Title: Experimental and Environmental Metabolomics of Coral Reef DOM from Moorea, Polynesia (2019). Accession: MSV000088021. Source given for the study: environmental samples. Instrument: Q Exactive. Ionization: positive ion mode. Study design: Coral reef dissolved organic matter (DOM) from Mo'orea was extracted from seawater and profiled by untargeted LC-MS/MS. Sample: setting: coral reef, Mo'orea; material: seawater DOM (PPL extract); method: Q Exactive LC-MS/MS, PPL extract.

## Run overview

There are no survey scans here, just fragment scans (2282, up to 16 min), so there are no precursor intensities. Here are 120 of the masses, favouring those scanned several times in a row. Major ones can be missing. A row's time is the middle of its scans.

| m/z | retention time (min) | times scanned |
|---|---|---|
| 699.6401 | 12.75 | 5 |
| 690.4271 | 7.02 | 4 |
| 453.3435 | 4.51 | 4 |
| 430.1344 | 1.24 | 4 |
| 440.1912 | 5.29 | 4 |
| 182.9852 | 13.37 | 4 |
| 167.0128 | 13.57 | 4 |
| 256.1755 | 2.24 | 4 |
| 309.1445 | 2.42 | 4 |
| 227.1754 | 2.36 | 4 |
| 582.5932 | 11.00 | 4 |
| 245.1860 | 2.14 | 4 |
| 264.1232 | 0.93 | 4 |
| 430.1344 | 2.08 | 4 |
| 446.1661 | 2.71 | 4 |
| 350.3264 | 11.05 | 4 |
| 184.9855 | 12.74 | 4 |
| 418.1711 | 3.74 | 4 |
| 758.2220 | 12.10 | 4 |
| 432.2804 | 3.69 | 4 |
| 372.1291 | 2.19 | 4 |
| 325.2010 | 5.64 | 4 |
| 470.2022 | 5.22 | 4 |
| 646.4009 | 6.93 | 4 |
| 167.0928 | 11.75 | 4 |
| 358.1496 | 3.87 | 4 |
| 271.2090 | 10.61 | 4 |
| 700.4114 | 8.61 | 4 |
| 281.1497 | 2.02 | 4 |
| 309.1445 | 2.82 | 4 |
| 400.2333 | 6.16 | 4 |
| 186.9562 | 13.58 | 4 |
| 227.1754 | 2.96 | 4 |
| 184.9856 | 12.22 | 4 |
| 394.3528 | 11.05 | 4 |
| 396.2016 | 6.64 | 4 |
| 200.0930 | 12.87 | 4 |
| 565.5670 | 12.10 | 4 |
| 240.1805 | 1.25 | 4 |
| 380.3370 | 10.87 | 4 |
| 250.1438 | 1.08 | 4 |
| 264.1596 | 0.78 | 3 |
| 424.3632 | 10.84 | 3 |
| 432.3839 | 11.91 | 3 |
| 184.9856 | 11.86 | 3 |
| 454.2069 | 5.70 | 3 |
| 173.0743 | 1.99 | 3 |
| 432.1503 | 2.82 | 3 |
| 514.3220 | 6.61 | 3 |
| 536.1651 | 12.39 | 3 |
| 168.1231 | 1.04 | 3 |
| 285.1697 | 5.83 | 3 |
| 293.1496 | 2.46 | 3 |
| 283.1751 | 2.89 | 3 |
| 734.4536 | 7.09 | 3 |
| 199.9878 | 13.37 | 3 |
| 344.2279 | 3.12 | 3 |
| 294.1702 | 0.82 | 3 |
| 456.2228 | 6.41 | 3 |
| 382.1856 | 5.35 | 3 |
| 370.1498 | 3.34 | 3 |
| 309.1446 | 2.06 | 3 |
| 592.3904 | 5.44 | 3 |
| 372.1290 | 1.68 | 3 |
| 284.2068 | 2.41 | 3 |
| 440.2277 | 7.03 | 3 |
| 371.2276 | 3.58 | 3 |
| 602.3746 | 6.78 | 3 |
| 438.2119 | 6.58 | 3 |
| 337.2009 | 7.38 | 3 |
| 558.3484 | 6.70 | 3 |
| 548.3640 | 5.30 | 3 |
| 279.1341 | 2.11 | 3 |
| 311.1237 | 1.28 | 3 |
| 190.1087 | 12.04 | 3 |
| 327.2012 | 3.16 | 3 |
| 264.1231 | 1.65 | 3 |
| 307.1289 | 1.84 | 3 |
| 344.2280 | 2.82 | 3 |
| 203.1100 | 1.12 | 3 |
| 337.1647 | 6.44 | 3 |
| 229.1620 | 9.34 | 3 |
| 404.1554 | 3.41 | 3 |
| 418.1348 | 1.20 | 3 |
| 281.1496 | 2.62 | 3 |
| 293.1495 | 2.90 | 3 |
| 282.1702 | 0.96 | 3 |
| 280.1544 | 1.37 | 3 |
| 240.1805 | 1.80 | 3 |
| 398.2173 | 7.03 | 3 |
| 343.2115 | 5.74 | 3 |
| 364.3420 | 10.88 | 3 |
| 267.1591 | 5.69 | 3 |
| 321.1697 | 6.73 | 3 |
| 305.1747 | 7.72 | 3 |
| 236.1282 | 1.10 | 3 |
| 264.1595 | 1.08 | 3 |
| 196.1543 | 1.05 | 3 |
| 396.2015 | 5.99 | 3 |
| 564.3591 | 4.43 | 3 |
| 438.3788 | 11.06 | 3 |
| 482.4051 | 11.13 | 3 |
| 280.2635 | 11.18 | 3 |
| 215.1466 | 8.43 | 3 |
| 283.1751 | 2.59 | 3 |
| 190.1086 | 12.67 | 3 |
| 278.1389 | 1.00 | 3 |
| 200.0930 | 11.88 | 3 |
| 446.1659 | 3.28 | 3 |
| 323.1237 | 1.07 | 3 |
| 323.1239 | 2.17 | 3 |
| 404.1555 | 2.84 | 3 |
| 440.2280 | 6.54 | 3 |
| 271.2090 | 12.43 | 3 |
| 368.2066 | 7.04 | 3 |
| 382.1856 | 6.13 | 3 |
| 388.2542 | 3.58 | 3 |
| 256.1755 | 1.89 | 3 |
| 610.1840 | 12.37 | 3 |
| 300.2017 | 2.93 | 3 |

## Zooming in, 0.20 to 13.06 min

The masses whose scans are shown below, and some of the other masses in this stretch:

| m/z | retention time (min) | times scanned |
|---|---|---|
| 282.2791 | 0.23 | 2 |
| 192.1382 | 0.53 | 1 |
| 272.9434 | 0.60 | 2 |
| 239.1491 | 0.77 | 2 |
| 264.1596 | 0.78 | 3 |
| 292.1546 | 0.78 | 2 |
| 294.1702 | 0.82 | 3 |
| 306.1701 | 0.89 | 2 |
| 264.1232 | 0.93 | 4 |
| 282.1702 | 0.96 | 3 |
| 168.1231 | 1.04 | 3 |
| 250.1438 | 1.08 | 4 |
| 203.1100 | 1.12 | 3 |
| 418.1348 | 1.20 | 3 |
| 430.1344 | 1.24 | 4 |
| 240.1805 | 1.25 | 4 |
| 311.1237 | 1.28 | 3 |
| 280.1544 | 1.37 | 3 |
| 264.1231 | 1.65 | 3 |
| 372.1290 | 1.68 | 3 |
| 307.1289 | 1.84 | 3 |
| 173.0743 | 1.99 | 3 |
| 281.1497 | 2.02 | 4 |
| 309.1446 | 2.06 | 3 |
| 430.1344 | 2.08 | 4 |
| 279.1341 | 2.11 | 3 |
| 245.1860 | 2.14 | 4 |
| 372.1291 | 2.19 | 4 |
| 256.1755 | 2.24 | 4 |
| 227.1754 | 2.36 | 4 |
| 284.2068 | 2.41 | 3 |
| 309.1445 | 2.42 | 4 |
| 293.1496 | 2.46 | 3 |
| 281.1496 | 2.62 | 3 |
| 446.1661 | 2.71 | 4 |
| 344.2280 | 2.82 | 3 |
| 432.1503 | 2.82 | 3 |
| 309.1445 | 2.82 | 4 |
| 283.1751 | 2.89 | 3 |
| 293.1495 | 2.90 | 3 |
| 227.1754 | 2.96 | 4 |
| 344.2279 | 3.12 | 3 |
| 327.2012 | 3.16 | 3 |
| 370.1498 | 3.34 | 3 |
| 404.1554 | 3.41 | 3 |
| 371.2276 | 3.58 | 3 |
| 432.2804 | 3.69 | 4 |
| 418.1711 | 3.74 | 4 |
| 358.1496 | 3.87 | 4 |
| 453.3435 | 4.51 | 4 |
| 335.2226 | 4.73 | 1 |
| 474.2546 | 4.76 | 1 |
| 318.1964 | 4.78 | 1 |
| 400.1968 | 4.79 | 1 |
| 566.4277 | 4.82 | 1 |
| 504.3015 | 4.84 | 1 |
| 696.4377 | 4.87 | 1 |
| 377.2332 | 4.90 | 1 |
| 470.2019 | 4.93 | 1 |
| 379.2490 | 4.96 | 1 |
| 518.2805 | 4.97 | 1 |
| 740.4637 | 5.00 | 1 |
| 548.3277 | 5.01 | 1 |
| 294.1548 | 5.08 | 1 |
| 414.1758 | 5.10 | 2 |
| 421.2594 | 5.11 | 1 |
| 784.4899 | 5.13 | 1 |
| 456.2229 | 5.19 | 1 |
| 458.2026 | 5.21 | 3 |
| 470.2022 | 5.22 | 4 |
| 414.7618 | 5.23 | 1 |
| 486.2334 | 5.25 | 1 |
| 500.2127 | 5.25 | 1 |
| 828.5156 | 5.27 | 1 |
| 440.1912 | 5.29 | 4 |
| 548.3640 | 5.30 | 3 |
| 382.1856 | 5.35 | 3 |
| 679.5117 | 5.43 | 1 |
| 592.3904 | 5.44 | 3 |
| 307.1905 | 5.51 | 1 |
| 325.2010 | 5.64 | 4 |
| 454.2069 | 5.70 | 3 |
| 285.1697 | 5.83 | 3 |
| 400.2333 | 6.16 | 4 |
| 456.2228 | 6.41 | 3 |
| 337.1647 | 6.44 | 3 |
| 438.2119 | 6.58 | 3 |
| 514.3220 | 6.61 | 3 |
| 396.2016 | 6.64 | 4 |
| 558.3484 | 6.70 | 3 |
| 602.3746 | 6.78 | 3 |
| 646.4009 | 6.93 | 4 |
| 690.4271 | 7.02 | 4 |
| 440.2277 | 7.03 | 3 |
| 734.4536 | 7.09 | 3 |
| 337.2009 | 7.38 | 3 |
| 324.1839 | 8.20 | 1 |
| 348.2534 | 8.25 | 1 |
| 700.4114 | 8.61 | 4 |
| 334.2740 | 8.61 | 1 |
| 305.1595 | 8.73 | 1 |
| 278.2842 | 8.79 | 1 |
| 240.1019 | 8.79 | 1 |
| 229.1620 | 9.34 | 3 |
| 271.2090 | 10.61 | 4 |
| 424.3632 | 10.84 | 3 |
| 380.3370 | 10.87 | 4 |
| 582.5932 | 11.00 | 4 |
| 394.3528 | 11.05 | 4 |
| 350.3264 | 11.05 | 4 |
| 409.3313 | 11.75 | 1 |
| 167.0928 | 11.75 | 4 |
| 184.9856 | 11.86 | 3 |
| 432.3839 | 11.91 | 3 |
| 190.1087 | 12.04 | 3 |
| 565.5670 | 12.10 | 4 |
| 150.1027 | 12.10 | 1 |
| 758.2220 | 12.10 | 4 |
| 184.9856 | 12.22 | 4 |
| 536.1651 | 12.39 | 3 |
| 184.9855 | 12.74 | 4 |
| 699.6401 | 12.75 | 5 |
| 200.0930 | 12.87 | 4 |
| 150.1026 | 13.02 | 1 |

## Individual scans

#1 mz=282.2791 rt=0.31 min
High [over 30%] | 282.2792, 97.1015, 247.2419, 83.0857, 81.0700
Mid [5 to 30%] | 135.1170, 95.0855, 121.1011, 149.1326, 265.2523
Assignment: A weak lead: FA 18:1 amide, C18H35NO, [M+H]+.
Annotated peaks: 282.2792: precursor; 265.2523: C18H33O+ (loss of NH3); 247.2419: C18H31+ (loss of H2O + NH3); 149.1326: C11H17+; 135.1170: C10H15+; 121.1011: C9H13+; 97.1015: C7H13+; 95.0855: C7H11+; 83.0857: C6H11+; 81.0700: C6H9+

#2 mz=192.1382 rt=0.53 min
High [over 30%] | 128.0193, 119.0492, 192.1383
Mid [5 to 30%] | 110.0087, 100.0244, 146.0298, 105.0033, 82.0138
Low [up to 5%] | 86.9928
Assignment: Ion formula C12H18NO+; adduct and structure open. Much of the strong signal is not assigned to this ion.

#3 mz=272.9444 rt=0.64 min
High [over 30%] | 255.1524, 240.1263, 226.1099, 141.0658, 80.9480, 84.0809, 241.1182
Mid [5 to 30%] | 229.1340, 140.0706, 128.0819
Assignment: Likely inorganic or metal-containing ion. This scan alone may not settle the call.

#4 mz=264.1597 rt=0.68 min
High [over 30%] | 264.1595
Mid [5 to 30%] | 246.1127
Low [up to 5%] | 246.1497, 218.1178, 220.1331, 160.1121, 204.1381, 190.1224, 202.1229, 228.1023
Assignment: Ion formula C15H22NO3+; adduct and structure open.
Annotated peaks: 264.1595: precursor; 246.1497: C15H20NO2+ (loss of H2O); 220.1331: C13H18NO2+ (loss of C2H4O); 218.1178: C13H16NO2+ (loss of C2H6O); 204.1381: C13H18NO+ (loss of C2H4O2); 202.1229: C13H16NO+ (loss of C2H6O2); 190.1224: C12H16NO+ (loss of C3H6O2); 160.1121: C11H14N+

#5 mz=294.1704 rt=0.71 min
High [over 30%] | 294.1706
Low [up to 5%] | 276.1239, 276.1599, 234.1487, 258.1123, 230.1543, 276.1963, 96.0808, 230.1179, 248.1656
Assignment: Ion formula C16H24NO4+; adduct and structure open. This scan alone may not settle the call.

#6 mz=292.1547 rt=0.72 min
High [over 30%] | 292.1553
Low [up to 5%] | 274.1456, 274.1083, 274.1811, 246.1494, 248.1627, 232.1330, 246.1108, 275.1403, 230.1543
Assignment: Ion formula C16H22NO4+; adduct and structure open.
Annotated peaks: 292.1553: precursor; 246.1494: C15H20NO2+ (loss of CH2O2); 232.1330: C14H18NO2+ (loss of C2H4O2); 230.1543: C15H20NO+ (loss of CH2O3)

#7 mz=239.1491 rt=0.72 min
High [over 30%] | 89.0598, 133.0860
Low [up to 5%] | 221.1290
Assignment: Likely pentaethylene glycol, OCCOCCOCCOCCOCCO (C10H22O6, [M+H]+). Likely class: Organooxygen compounds.
Chance of each structure for C10H22O6 [M+H]+: pentaethylene glycol, OCCOCCOCCOCCOCCO 84%; not listed 16%
Annotated peaks: 133.0860: C6H13O3+ (piece *CCOCCOCCO); 89.0598: C4H9O2+ (piece *CCOCCO)

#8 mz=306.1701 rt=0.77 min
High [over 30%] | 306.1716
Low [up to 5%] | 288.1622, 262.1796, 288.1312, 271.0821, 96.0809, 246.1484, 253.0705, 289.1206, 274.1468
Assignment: Ion formula C17H24NO4+; adduct and structure open. This scan alone may not settle the call.

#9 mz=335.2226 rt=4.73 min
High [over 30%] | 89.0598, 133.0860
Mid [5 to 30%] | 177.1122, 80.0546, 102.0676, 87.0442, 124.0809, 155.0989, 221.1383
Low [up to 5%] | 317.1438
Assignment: C20H31O4+; most likely C20H30O4 as [M+H]+. No structure assigned.
Chance of each structure for C20H30O4 [M+H]+: Prostaglandin J2, CCCCCC(O)C=CC1C(=O)C=CC1CC=CCCCC(=O)O 28%; not listed 72%
Annotated peaks: 87.0442: C4H7O2+

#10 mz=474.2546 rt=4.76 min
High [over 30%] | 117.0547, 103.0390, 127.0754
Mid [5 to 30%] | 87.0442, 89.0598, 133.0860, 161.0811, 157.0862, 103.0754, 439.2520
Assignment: [M+NH4]+ of C19H36O12; a weak lead is COC(=O)COCCOCCOCCOCCOCCOCCOCCOCC(=O)O or something close to it. Likely class: Carboxylic acids and derivatives.
Chance of each structure for C19H36O12 [M+NH4]+: COC(=O)COCCOCCOCCOCCOCCOCCOCCOCC(=O)O 21%; not listed 79%
Annotated peaks: 161.0811: C7H13O4+; 157.0862: C8H13O3+; 133.0860: C6H13O3+; 127.0754: C7H11O2+; 117.0547: C5H9O3+; 103.0754: C5H11O2+; 103.0390: C4H7O3+; 89.0598: C4H9O2+; 87.0442: C4H7O2+

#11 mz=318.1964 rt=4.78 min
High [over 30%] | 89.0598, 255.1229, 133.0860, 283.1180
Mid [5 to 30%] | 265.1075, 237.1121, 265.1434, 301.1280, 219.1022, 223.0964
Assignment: Small ions: 89.0598 C4H9O2+. Often a marker: 89.0598 (polyethylene glycol unit); isomers are possible. No formula scored well. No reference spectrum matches.

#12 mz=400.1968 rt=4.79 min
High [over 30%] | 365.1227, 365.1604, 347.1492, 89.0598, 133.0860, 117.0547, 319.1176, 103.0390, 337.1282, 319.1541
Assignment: C19H30NO8+; most likely C19H26O8 as [M+NH4]+. No structure assigned.
Annotated peaks: 365.1604: C19H25O7+ (loss of H2O + NH3); 347.1492: C19H23O6+ (loss of 2 H2O + NH3); 337.1282: C17H21O7+; 319.1541: C18H23O5+; 319.1176: C17H19O6+; 133.0860: C6H13O3+; 117.0547: C5H9O3+; 103.0390: C4H7O3+; 89.0598: C4H9O2+

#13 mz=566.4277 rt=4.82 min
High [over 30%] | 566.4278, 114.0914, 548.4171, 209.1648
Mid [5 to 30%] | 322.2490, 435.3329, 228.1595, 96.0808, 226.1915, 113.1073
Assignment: Tentatively O=C1CCCCCNC(=O)CCCCCNC(=O)CCCCCNC(=O)CCCCCNC(=O)CCCCCN1 (C30H55N5O5, [M+H]+).
Chance of each structure for C30H55N5O5 [M+H]+: O=C1CCCCCNC(=O)CCCCCNC(=O)CCCCCNC(=O)CCCCCNC(=O)CCCCCN1 58%; not listed 42%
Annotated peaks: 566.4278: precursor; 548.4171: C30H54N5O4+ (loss of H2O); 435.3329: C24H43N4O3+; 322.2490: C18H32N3O2+; 228.1595: C12H22NO3+; 226.1915: C12H24N3O+; 209.1648: C12H21N2O+; 114.0914: C6H12NO+; 113.1073: C6H13N2+; 96.0808: C6H10N+

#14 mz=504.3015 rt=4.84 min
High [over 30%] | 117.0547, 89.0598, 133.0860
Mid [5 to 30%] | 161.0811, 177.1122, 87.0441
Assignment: Likely COC(=O)COCCOCCOCCOCCOCCOCCOCCOCCOCCO (C21H42O12, [M+NH4]+). Likely class: Carboxylic acids and derivatives.
Chance of each structure for C21H42O12 [M+NH4]+: COC(=O)COCCOCCOCCOCCOCCOCCOCCOCCOCCO 77%; not listed 23%
Annotated peaks: 177.1122: C8H17O4+ (piece *CCOCCOCCOCCO); 161.0811: C7H13O4+; 133.0860: C6H13O3+ (piece *CCOCCOCCO); 117.0547: C5H9O3+; 89.0598: C4H9O2+ (piece *CCOCCO); 87.0441: C4H7O2+

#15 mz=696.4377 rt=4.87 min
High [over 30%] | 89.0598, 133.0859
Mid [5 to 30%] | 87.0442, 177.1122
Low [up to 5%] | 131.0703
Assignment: Likely HO-PEG15-OH, OCCOCCOCCOCCOCCOCCOCCOCCOCCOCCOCCOCCOCCOCCOCCO (C30H62O16, [M+NH4]+). Likely class: Organooxygen compounds.
Chance of each structure for C30H62O16 [M+NH4]+: HO-PEG15-OH, OCCOCCOCCOCCOCCOCCOCCOCCOCCOCCOCCOCCOCCOCCOCCO 89%; not listed 11%
Annotated peaks: 177.1122: C8H17O4+ (piece *CCOCCOCCOCCO); 133.0859: C6H13O3+ (piece *CCOCCOCCO); 131.0703: C6H11O3+; 89.0598: C4H9O2+ (piece *CCOCCO); 87.0442: C4H7O2+

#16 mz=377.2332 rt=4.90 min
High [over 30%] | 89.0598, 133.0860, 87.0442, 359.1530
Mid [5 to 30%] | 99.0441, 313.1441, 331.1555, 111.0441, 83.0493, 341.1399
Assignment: Tentative composition C22H33O5+. This scan alone may not settle the call.
Annotated peaks: 111.0441: C6H7O2+; 99.0441: C5H7O2+; 87.0442: C4H7O2+; 83.0493: C5H7O+

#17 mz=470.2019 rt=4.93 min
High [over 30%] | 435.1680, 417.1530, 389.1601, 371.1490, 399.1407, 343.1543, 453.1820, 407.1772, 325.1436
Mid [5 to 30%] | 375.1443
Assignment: C22H32NO10+; most likely C22H28O10 as [M+NH4]+. No structure assigned.
Annotated peaks: 389.1601: C21H25O7+; 375.1443: C20H23O7+; 371.1490: C21H23O6+; 343.1543: C20H23O5+; 325.1436: C20H21O4+

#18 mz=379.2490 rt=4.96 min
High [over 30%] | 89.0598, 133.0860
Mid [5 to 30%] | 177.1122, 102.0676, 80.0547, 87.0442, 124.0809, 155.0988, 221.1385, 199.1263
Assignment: Tentative composition C22H35O5+.
Annotated peaks: 87.0442: C4H7O2+

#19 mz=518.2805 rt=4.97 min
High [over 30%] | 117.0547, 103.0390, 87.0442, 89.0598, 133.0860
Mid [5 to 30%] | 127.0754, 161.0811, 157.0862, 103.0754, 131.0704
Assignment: Tentatively COC(=O)COCCOCCOCCOCCOCCOCCOCCOCCOCC(=O)O (C21H40O13, [M+NH4]+). Likely class: Carboxylic acids and derivatives.
Chance of each structure for C21H40O13 [M+NH4]+: COC(=O)COCCOCCOCCOCCOCCOCCOCCOCCOCC(=O)O 64%; not listed 36%
Annotated peaks: 161.0811: C7H13O4+; 157.0862: C8H13O3+; 133.0860: C6H13O3+; 131.0704: C6H11O3+; 127.0754: C7H11O2+; 117.0547: C5H9O3+; 103.0754: C5H11O2+; 103.0390: C4H7O3+; 89.0598: C4H9O2+; 87.0442: C4H7O2+

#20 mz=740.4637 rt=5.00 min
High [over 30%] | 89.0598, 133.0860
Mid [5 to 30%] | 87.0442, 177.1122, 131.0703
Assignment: Likely HO-PEG16-OH, OCCOCCOCCOCCOCCOCCOCCOCCOCCOCCOCCOCCOCCOCCOCCOCCO (C32H66O17, [M+NH4]+). Likely class: Organooxygen compounds.
Chance of each structure for C32H66O17 [M+NH4]+: HO-PEG16-OH, OCCOCCOCCOCCOCCOCCOCCOCCOCCOCCOCCOCCOCCOCCOCCOCCO 84%; not listed 16%
Annotated peaks: 177.1122: C8H17O4+ (piece *CCOCCOCCOCCO); 133.0860: C6H13O3+ (piece *CCOCCOCCO); 131.0703: C6H11O3+; 89.0598: C4H9O2+ (piece *CCOCCO); 87.0442: C4H7O2+

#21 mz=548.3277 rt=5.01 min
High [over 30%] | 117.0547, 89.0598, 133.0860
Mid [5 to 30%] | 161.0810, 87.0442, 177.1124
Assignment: Likely COC(=O)COCCOCCOCCOCCOCCOCCOCCOCCOCCOCCO (C23H46O13, [M+NH4]+). Likely class: Carboxylic acids and derivatives.
Chance of each structure for C23H46O13 [M+NH4]+: COC(=O)COCCOCCOCCOCCOCCOCCOCCOCCOCCOCCO 73%; O=C(O)CCOCCOCCOCCOCCOCCOCCOCCOCCOCCOCCO 4%; not listed 23%
Annotated peaks: 177.1124: C8H17O4+ (piece *CCOCCOCCOCCO); 161.0810: C7H13O4+; 133.0860: C6H13O3+ (piece *CCOCCOCCO); 117.0547: C5H9O3+; 89.0598: C4H9O2+ (piece *CCOCCO); 87.0442: C4H7O2+

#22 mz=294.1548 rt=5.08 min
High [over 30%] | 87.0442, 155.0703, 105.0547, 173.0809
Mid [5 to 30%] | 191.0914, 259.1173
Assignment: Tentatively 3R-[3R-(3R-Hydroxybutyryloxy)-butyryloxy)buteric acid, CC(O)CC(=O)OC(C)CC(=O)OC(C)CC(=O)O (C12H20O7, [M+NH4]+). Likely class: Carboxylic acids and derivatives.
Chance of each structure for C12H20O7 [M+NH4]+: 3R-[3R-(3R-Hydroxybutyryloxy)-butyryloxy)buteric acid, CC(O)CC(=O)OC(C)CC(=O)OC(C)CC(=O)O 70%; not listed 30%
Annotated peaks: 259.1173: C12H19O6+ (loss of H2O + NH3); 191.0914: C8H15O5+; 173.0809: C8H13O4+; 155.0703: C8H11O3+; 105.0547: C4H9O3+; 87.0442: C4H7O2+

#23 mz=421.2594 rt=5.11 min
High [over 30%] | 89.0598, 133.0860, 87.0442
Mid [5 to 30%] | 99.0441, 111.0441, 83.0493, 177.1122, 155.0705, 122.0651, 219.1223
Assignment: Small ions: 155.0705 C8H11O3+, 133.0860 C6H13O3+, 111.0441 C6H7O2+, 99.0441 C5H7O2+, 89.0598 C4H9O2+, 87.0442 C4H7O2+, 83.0493 C5H7O+. Often a marker: 133.0860 (polyethylene glycol unit), 89.0598 (polyethylene glycol unit); isomers are possible. Tentative formulas, best first: C24H37O6+, score 0.32. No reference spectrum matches.

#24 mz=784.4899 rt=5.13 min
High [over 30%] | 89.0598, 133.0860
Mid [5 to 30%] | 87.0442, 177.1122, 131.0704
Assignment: Likely HO-PEG17-OH, OCCOCCOCCOCCOCCOCCOCCOCCOCCOCCOCCOCCOCCOCCOCCOCCOCCO (C34H70O18, [M+NH4]+). Likely class: Organooxygen compounds.
Chance of each structure for C34H70O18 [M+NH4]+: HO-PEG17-OH, OCCOCCOCCOCCOCCOCCOCCOCCOCCOCCOCCOCCOCCOCCOCCOCCOCCO 87%; not listed 13%
Annotated peaks: 177.1122: C8H17O4+ (piece *CCOCCOCCOCCO); 133.0860: C6H13O3+ (piece *CCOCCOCCO); 131.0704: C6H11O3+; 89.0598: C4H9O2+ (piece *CCOCCO); 87.0442: C4H7O2+

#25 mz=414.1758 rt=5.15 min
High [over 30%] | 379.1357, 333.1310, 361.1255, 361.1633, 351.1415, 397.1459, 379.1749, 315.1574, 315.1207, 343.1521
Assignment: Ion formula C19H28NO9+; adduct and structure open. This scan alone may not settle the call.

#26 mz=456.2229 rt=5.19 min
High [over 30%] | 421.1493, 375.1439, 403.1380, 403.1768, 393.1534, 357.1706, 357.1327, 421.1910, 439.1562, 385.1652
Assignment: C22H34NO9+; most likely C22H30O9 as [M+NH4]+. No structure assigned.
Annotated peaks: 393.1534: C20H25O8+; 385.1652: C22H25O6+; 375.1439: C20H23O7+; 357.1706: C21H25O5+; 357.1327: C20H21O6+

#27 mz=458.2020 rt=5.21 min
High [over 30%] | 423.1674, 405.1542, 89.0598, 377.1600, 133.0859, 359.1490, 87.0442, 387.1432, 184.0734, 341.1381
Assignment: Small ions: 133.0859 C6H13O3+, 89.0598 C4H9O2+, 87.0442 C4H7O2+. Often a marker: 133.0859 (polyethylene glycol unit), 89.0598 (polyethylene glycol unit); isomers are possible. No formula scored well. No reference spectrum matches.

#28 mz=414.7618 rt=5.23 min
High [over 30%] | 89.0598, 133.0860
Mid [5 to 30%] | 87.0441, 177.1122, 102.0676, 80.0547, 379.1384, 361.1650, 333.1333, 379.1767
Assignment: Small ions: 133.0860 C6H13O3+, 89.0598 C4H9O2+, 87.0441 C4H7O2+. Often a marker: 133.0860 (polyethylene glycol unit), 89.0598 (polyethylene glycol unit); isomers are possible. No formula scored well. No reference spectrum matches.

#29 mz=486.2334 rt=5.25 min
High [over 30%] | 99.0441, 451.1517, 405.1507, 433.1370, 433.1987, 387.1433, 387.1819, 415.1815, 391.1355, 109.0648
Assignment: Tentative composition C23H36NO10+.
Annotated peaks: 387.1433: C21H23O7+; 109.0648: C7H9O+; 99.0441: C5H7O2+

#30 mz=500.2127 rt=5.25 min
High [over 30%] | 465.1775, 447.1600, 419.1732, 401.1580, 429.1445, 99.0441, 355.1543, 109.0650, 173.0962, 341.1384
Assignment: C23H34NO11+; most likely C23H30O11 as [M+NH4]+. No structure assigned.
Annotated peaks: 355.1543: C21H23O5+; 341.1384: C20H21O5+; 173.0962: C12H13O+; 109.0650: C7H9O+; 99.0441: C5H7O2+

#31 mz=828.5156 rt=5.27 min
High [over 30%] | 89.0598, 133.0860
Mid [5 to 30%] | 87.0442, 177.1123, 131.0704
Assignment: Likely OCCOCCOCCOCCOCCOCCOCCOCCOCCOCCOCCOCCOCCOCCOCCOCCOCCOCCO (C36H74O19, [M+NH4]+). Likely class: Organooxygen compounds.
Chance of each structure for C36H74O19 [M+NH4]+: OCCOCCOCCOCCOCCOCCOCCOCCOCCOCCOCCOCCOCCOCCOCCOCCOCCOCCO 70%; not listed 30%
Annotated peaks: 177.1123: C8H17O4+ (piece *CCOCCOCCOCCO); 133.0860: C6H13O3+ (piece *CCOCCOCCO); 131.0704: C6H11O3+; 89.0598: C4H9O2+ (piece *CCOCCO); 87.0442: C4H7O2+

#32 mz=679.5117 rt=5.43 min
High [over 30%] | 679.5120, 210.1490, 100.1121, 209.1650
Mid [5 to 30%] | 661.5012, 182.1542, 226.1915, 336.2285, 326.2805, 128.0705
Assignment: [M+H]+ of C36H66N6O6; a weak lead is O=C1CCCCC(=O)NCCCCCCNC(=O)CCCCC(=O)NCCCCCCNC(=O)CCCCC(=O)NCCCCCCN1 or something close to it. Likely class: Lactams.
Chance of each structure for C36H66N6O6 [M+H]+: O=C1CCCCC(=O)NCCCCCCNC(=O)CCCCC(=O)NCCCCCCNC(=O)CCCCC(=O)NCCCCCCN1 35%; not listed 65%
Annotated peaks: 679.5120: precursor; 661.5012: C36H65N6O5+ (loss of H2O); 336.2285: C18H30N3O3+; 326.2805: C18H36N3O2+; 226.1915: C12H24N3O+; 210.1490: C12H20NO2+; 209.1650: C12H21N2O+; 182.1542: C11H20NO+; 128.0705: C6H10NO2+; 100.1121: C6H14N+

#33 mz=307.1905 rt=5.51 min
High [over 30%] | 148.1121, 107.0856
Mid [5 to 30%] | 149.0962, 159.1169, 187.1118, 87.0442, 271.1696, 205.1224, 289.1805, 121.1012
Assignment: Ion formula C18H27O4+; adduct and structure open.
Annotated peaks: 289.1805: C18H25O3+ (loss of H2O); 271.1696: C18H23O2+ (loss of 2 H2O); 205.1224: C13H17O2+; 187.1118: C13H15O+; 159.1169: C12H15+; 149.0962: C10H13O+; 121.1012: C9H13+; 107.0856: C8H11+; 87.0442: C4H7O2+

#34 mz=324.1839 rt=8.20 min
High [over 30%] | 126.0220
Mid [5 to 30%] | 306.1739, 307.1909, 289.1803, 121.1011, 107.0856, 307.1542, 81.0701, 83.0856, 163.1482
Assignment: C14H30NO5S+; most likely C14H29NO5S as [M+H]+. No structure assigned. Likely class: Fatty Acyls.
Annotated peaks: 306.1739: C14H28NO4S+ (loss of H2O); 163.1482: C12H19+; 126.0220: C2H8NO3S+; 121.1011: C9H13+; 107.0856: C8H11+; 83.0856: C6H11+; 81.0701: C6H9+

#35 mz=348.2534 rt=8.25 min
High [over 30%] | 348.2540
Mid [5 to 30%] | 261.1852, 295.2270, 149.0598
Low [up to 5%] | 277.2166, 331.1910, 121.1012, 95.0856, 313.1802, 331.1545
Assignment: Ion formula C21H34NO3+; adduct and structure open.
Annotated peaks: 348.2540: precursor; 295.2270: C18H31O3+ (loss of C3H3N); 277.2166: C18H29O2+ (loss of C3H5NO); 261.1852: C17H25O2+ (loss of C4H9NO); 149.0598: C9H9O2+; 121.1012: C9H13+; 95.0856: C7H11+

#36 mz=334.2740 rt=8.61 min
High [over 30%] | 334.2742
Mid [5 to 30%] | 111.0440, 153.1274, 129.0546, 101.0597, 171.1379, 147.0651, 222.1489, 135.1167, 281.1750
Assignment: C21H36NO2+; most likely C21H35NO2 as [M+H]+. No structure assigned. Likely class: Benzene and substituted derivatives.
Annotated peaks: 334.2742: precursor; 222.1489: C13H20NO2+; 171.1379: C10H19O2+; 153.1274: C10H17O+; 135.1167: C10H15+; 111.0440: C6H7O2+; 101.0597: C5H9O2+

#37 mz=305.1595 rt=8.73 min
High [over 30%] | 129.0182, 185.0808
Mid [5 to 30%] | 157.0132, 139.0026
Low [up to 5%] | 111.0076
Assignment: [M+H]+ of C14H24O7; a weak lead is 5-butoxy-3-butoxycarbonyl-3-hydroxy-5-oxopentanoic acid, CCCCOC(=O)CC(O)(CC(=O)O)C(=O)OCCCC or something close to it. Likely class: Carboxylic acids and derivatives.
Chance of each structure for C14H24O7 [M+H]+: 5-butoxy-3-butoxycarbonyl-3-hydroxy-5-oxopentanoic acid, CCCCOC(=O)CC(O)(CC(=O)O)C(=O)OCCCC 31%; 1,3-Dibutyl citrate, CCCCOC(=O)CC(O)(CC(=O)OCCCC)C(=O)O 22%; CCCCOC(=O)CC(O)(CC(=O)OCC)C(=O)OCC 3%; not listed 44%
Annotated peaks: 185.0808: C9H13O4+; 157.0132: C6H5O5+; 129.0182: C5H5O4+; 111.0076: C5H3O3+

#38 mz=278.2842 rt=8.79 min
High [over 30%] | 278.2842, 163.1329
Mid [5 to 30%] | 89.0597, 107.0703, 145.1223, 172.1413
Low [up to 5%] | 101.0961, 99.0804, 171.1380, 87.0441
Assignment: Tentative composition C19H36N+.

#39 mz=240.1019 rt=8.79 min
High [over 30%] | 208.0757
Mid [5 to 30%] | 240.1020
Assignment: C15H14NO2+; most likely C15H13NO2 as [M+H]+. No structure assigned.
Annotated peaks: 240.1020: precursor; 208.0757: C14H10NO+ (loss of CH4O)

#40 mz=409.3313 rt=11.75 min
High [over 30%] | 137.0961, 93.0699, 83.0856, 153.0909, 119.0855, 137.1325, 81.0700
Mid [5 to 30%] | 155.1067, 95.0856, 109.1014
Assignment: Ion formula C25H45O4+; adduct and structure open.
Annotated peaks: 155.1067: C9H15O2+; 153.0909: C9H13O2+; 137.1325: C10H17+; 137.0961: C9H13O+; 119.0855: C9H11+; 109.1014: C8H13+; 95.0856: C7H11+; 93.0699: C7H9+; 83.0856: C6H11+; 81.0700: C6H9+

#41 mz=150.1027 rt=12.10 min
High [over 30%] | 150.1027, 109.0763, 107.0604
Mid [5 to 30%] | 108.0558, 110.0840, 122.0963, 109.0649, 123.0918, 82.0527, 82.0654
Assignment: Ion formula C8H12N3+; adduct and structure open.
Annotated peaks: 150.1027: precursor; 123.0918: C7H11N2+ (loss of HCN); 109.0763: C6H9N2+ (loss of C2H3N); 108.0558: C5H6N3+ (loss of C3H6); 107.0604: C6H7N2+ (loss of C2H5N); 82.0654: C5H8N+ (loss of C3H4N2)

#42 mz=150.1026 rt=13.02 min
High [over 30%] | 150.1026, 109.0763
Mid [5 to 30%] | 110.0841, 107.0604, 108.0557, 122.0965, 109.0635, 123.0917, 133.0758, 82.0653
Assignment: Ion formula C8H12N3+; adduct and structure open.
Annotated peaks: 150.1026: precursor; 133.0758: C8H9N2+ (loss of NH3); 123.0917: C7H11N2+ (loss of HCN); 109.0763: C6H9N2+ (loss of C2H3N); 109.0635: C5H7N3+•; 108.0557: C5H6N3+ (loss of C3H6); 107.0604: C6H7N2+ (loss of C2H5N); 82.0653: C5H8N+ (loss of C3H4N2)

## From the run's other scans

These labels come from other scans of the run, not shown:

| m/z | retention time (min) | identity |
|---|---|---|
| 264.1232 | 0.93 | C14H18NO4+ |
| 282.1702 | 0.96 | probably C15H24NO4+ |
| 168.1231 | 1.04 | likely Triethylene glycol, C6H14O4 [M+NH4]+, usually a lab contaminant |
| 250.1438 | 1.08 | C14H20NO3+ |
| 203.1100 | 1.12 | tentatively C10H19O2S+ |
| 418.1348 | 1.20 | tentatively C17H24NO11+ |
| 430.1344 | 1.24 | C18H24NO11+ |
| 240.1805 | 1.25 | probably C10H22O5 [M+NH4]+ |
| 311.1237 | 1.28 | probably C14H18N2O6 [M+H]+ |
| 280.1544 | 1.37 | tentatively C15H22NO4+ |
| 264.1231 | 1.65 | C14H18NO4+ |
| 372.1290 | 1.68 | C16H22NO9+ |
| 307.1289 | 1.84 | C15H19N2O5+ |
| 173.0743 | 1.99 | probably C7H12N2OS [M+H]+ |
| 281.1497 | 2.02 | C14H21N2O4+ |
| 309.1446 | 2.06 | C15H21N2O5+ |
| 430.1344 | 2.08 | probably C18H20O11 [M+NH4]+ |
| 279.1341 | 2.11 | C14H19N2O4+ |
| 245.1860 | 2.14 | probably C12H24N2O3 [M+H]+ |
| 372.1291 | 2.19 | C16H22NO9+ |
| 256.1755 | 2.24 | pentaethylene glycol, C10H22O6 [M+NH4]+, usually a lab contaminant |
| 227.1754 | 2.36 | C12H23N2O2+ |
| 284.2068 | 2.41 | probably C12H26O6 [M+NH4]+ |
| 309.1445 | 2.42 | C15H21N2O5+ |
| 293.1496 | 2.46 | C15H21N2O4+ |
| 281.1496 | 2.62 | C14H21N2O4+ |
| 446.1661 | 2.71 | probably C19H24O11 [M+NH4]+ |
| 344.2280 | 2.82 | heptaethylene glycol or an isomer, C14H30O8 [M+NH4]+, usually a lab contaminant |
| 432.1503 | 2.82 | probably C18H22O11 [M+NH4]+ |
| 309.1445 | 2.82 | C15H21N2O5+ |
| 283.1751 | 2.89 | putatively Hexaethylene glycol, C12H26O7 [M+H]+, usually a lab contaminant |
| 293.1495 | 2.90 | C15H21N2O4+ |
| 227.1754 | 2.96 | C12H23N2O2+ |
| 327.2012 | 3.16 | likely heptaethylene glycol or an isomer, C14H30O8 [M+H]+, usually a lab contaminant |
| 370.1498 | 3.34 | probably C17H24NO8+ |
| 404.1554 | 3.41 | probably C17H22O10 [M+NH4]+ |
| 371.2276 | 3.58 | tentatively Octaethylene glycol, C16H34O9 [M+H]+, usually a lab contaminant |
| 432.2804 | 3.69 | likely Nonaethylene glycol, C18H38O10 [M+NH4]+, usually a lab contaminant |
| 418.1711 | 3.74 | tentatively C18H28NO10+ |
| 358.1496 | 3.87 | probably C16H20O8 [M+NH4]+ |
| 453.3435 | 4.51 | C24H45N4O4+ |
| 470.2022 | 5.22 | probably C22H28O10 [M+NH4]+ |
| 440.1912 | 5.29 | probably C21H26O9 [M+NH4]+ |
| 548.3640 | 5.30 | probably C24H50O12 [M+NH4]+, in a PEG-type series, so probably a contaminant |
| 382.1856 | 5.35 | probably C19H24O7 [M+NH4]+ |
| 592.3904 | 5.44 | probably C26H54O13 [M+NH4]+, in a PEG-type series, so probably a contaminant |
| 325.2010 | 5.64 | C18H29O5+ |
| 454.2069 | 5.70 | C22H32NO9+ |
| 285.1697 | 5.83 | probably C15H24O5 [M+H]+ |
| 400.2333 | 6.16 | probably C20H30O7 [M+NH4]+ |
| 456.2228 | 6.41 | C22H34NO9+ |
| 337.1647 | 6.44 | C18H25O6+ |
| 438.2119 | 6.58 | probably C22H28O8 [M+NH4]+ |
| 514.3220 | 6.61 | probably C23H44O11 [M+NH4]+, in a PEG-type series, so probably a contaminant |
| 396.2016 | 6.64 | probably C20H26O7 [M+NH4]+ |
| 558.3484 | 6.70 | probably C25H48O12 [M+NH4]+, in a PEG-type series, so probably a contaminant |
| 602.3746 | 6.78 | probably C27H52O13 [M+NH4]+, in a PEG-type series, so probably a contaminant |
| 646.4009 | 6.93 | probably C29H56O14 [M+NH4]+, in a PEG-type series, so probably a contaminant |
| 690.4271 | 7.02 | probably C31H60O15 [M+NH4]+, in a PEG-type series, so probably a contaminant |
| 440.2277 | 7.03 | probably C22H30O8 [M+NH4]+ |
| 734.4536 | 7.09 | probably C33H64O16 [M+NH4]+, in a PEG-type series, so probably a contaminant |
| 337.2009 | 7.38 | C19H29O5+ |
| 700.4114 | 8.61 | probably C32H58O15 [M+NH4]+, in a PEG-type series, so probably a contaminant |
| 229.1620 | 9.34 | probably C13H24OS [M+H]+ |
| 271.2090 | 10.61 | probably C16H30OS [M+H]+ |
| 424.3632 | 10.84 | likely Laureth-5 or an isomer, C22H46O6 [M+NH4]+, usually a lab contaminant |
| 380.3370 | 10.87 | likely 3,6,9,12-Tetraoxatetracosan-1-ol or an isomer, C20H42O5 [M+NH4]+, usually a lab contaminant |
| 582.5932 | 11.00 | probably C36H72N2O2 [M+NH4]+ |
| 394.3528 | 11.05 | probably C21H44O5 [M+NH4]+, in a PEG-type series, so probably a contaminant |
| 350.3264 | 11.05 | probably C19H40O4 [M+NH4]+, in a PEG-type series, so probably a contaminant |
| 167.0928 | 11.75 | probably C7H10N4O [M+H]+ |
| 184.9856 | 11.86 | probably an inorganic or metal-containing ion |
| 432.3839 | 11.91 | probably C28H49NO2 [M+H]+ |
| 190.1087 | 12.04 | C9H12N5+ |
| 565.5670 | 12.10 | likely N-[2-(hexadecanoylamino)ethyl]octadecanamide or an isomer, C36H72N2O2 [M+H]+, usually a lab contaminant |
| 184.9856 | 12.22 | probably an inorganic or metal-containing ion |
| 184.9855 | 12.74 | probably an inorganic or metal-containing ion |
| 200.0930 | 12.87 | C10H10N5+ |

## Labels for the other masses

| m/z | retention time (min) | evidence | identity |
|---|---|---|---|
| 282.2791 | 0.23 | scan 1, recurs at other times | tentatively FA 18:1 amide, C18H35NO [M+H]+, usually a lab contaminant (perhaps background, or a peak's tail) |
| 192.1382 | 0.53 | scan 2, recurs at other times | probably C12H18NO+ (the spectrum may be mixed) (perhaps background, or a peak's tail) |
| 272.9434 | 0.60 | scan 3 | probably an inorganic or metal-containing ion |
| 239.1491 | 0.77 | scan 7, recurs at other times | likely pentaethylene glycol, C10H22O6 [M+H]+, usually a lab contaminant (perhaps background, or a peak's tail) |
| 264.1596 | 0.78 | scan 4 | C15H22NO3+ |
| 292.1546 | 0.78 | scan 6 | C16H22NO4+ |
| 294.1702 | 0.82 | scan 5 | probably C16H24NO4+ |
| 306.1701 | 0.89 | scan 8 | probably C17H24NO4+ |
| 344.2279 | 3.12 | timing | probably [M+NH4]+ of the molecule that gives 327.2012 (likely heptaethylene glycol or an isomer), usually a lab contaminant |
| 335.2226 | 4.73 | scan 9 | probably C20H30O4 [M+H]+ |
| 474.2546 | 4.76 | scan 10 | tentatively COC(=O)COCCOCCOCCOCCOCCOCCOCCOCC(=O)O or an isomer, C19H36O12 [M+NH4]+, usually a lab contaminant |
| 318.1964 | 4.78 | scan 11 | no label |
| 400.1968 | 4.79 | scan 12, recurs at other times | probably C19H26O8 [M+NH4]+ (perhaps background, or a peak's tail) |
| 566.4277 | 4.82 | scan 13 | tentatively O=C1CCCCCNC(=O)CCCCCNC(=O)CCCCCNC(=O)CCCCCNC(=O)CCCCCN1, C30H55N5O5 [M+H]+, usually a lab contaminant |
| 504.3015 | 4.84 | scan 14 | likely COC(=O)COCCOCCOCCOCCOCCOCCOCCOCCOCCO, C21H42O12 [M+NH4]+, usually a lab contaminant |
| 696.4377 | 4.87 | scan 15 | likely HO-PEG15-OH, C30H62O16 [M+NH4]+, usually a lab contaminant |
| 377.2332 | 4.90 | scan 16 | tentatively C22H33O5+ |
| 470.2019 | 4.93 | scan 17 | probably C22H28O10 [M+NH4]+ |
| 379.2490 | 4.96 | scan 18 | tentatively C22H35O5+ |
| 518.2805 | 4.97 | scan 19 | tentatively COC(=O)COCCOCCOCCOCCOCCOCCOCCOCCOCC(=O)O, C21H40O13 [M+NH4]+, usually a lab contaminant |
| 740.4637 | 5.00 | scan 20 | likely HO-PEG16-OH, C32H66O17 [M+NH4]+, usually a lab contaminant |
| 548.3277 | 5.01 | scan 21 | likely COC(=O)COCCOCCOCCOCCOCCOCCOCCOCCOCCOCCO, C23H46O13 [M+NH4]+, usually a lab contaminant |
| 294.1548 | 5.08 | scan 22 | tentatively 3R-[3R-(3R-Hydroxybutyryloxy)-butyryloxy)buteric acid, C12H20O7 [M+NH4]+ |
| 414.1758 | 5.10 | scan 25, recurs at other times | probably C19H28NO9+ (perhaps background, or a peak's tail) |
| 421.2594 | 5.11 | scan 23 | no label |
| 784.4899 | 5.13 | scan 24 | likely HO-PEG17-OH, C34H70O18 [M+NH4]+, usually a lab contaminant |
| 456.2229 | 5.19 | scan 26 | probably C22H30O9 [M+NH4]+ |
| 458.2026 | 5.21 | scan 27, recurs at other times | no label (perhaps background, or a peak's tail) |
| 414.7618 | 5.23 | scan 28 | no label |
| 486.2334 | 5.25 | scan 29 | tentatively C23H36NO10+ |
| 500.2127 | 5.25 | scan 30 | probably C23H30O11 [M+NH4]+ |
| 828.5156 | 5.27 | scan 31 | likely OCCOCCOCCOCCOCCOCCOCCOCCOCCOCCOCCOCCOCCOCCOCCOCCOCCOCCO, C36H74O19 [M+NH4]+, usually a lab contaminant |
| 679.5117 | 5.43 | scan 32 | tentatively O=C1CCCCC(=O)NCCCCCCNC(=O)CCCCC(=O)NCCCCCCNC(=O)CCCCC(=O)NCCCCCCN1 or an isomer, C36H66N6O6 [M+H]+, usually a lab contaminant |
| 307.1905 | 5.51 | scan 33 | C18H27O4+ |
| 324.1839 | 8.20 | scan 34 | probably C14H29NO5S [M+H]+ |
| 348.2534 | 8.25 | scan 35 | C21H34NO3+ |
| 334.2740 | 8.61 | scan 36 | probably C21H35NO2 [M+H]+ |
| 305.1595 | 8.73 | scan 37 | tentatively 5-butoxy-3-butoxycarbonyl-3-hydroxy-5-oxopentanoic acid or an isomer, C14H24O7 [M+H]+ |
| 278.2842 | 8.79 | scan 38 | tentatively C19H36N+ |
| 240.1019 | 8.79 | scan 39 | probably C15H13NO2 [M+H]+ |
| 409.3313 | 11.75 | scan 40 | C25H45O4+ |
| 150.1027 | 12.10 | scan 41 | C8H12N3+ |
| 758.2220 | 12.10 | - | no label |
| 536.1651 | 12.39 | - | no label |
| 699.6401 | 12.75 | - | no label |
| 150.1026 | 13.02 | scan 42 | C8H12N3+ |

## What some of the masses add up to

- At 3.16 min, 2 masses probably come from one molecule, likely heptaethylene glycol or an isomer (C14H30O8), usually a lab contaminant: 327.2012 [M+H]+ and 344.2279 [M+NH4]+.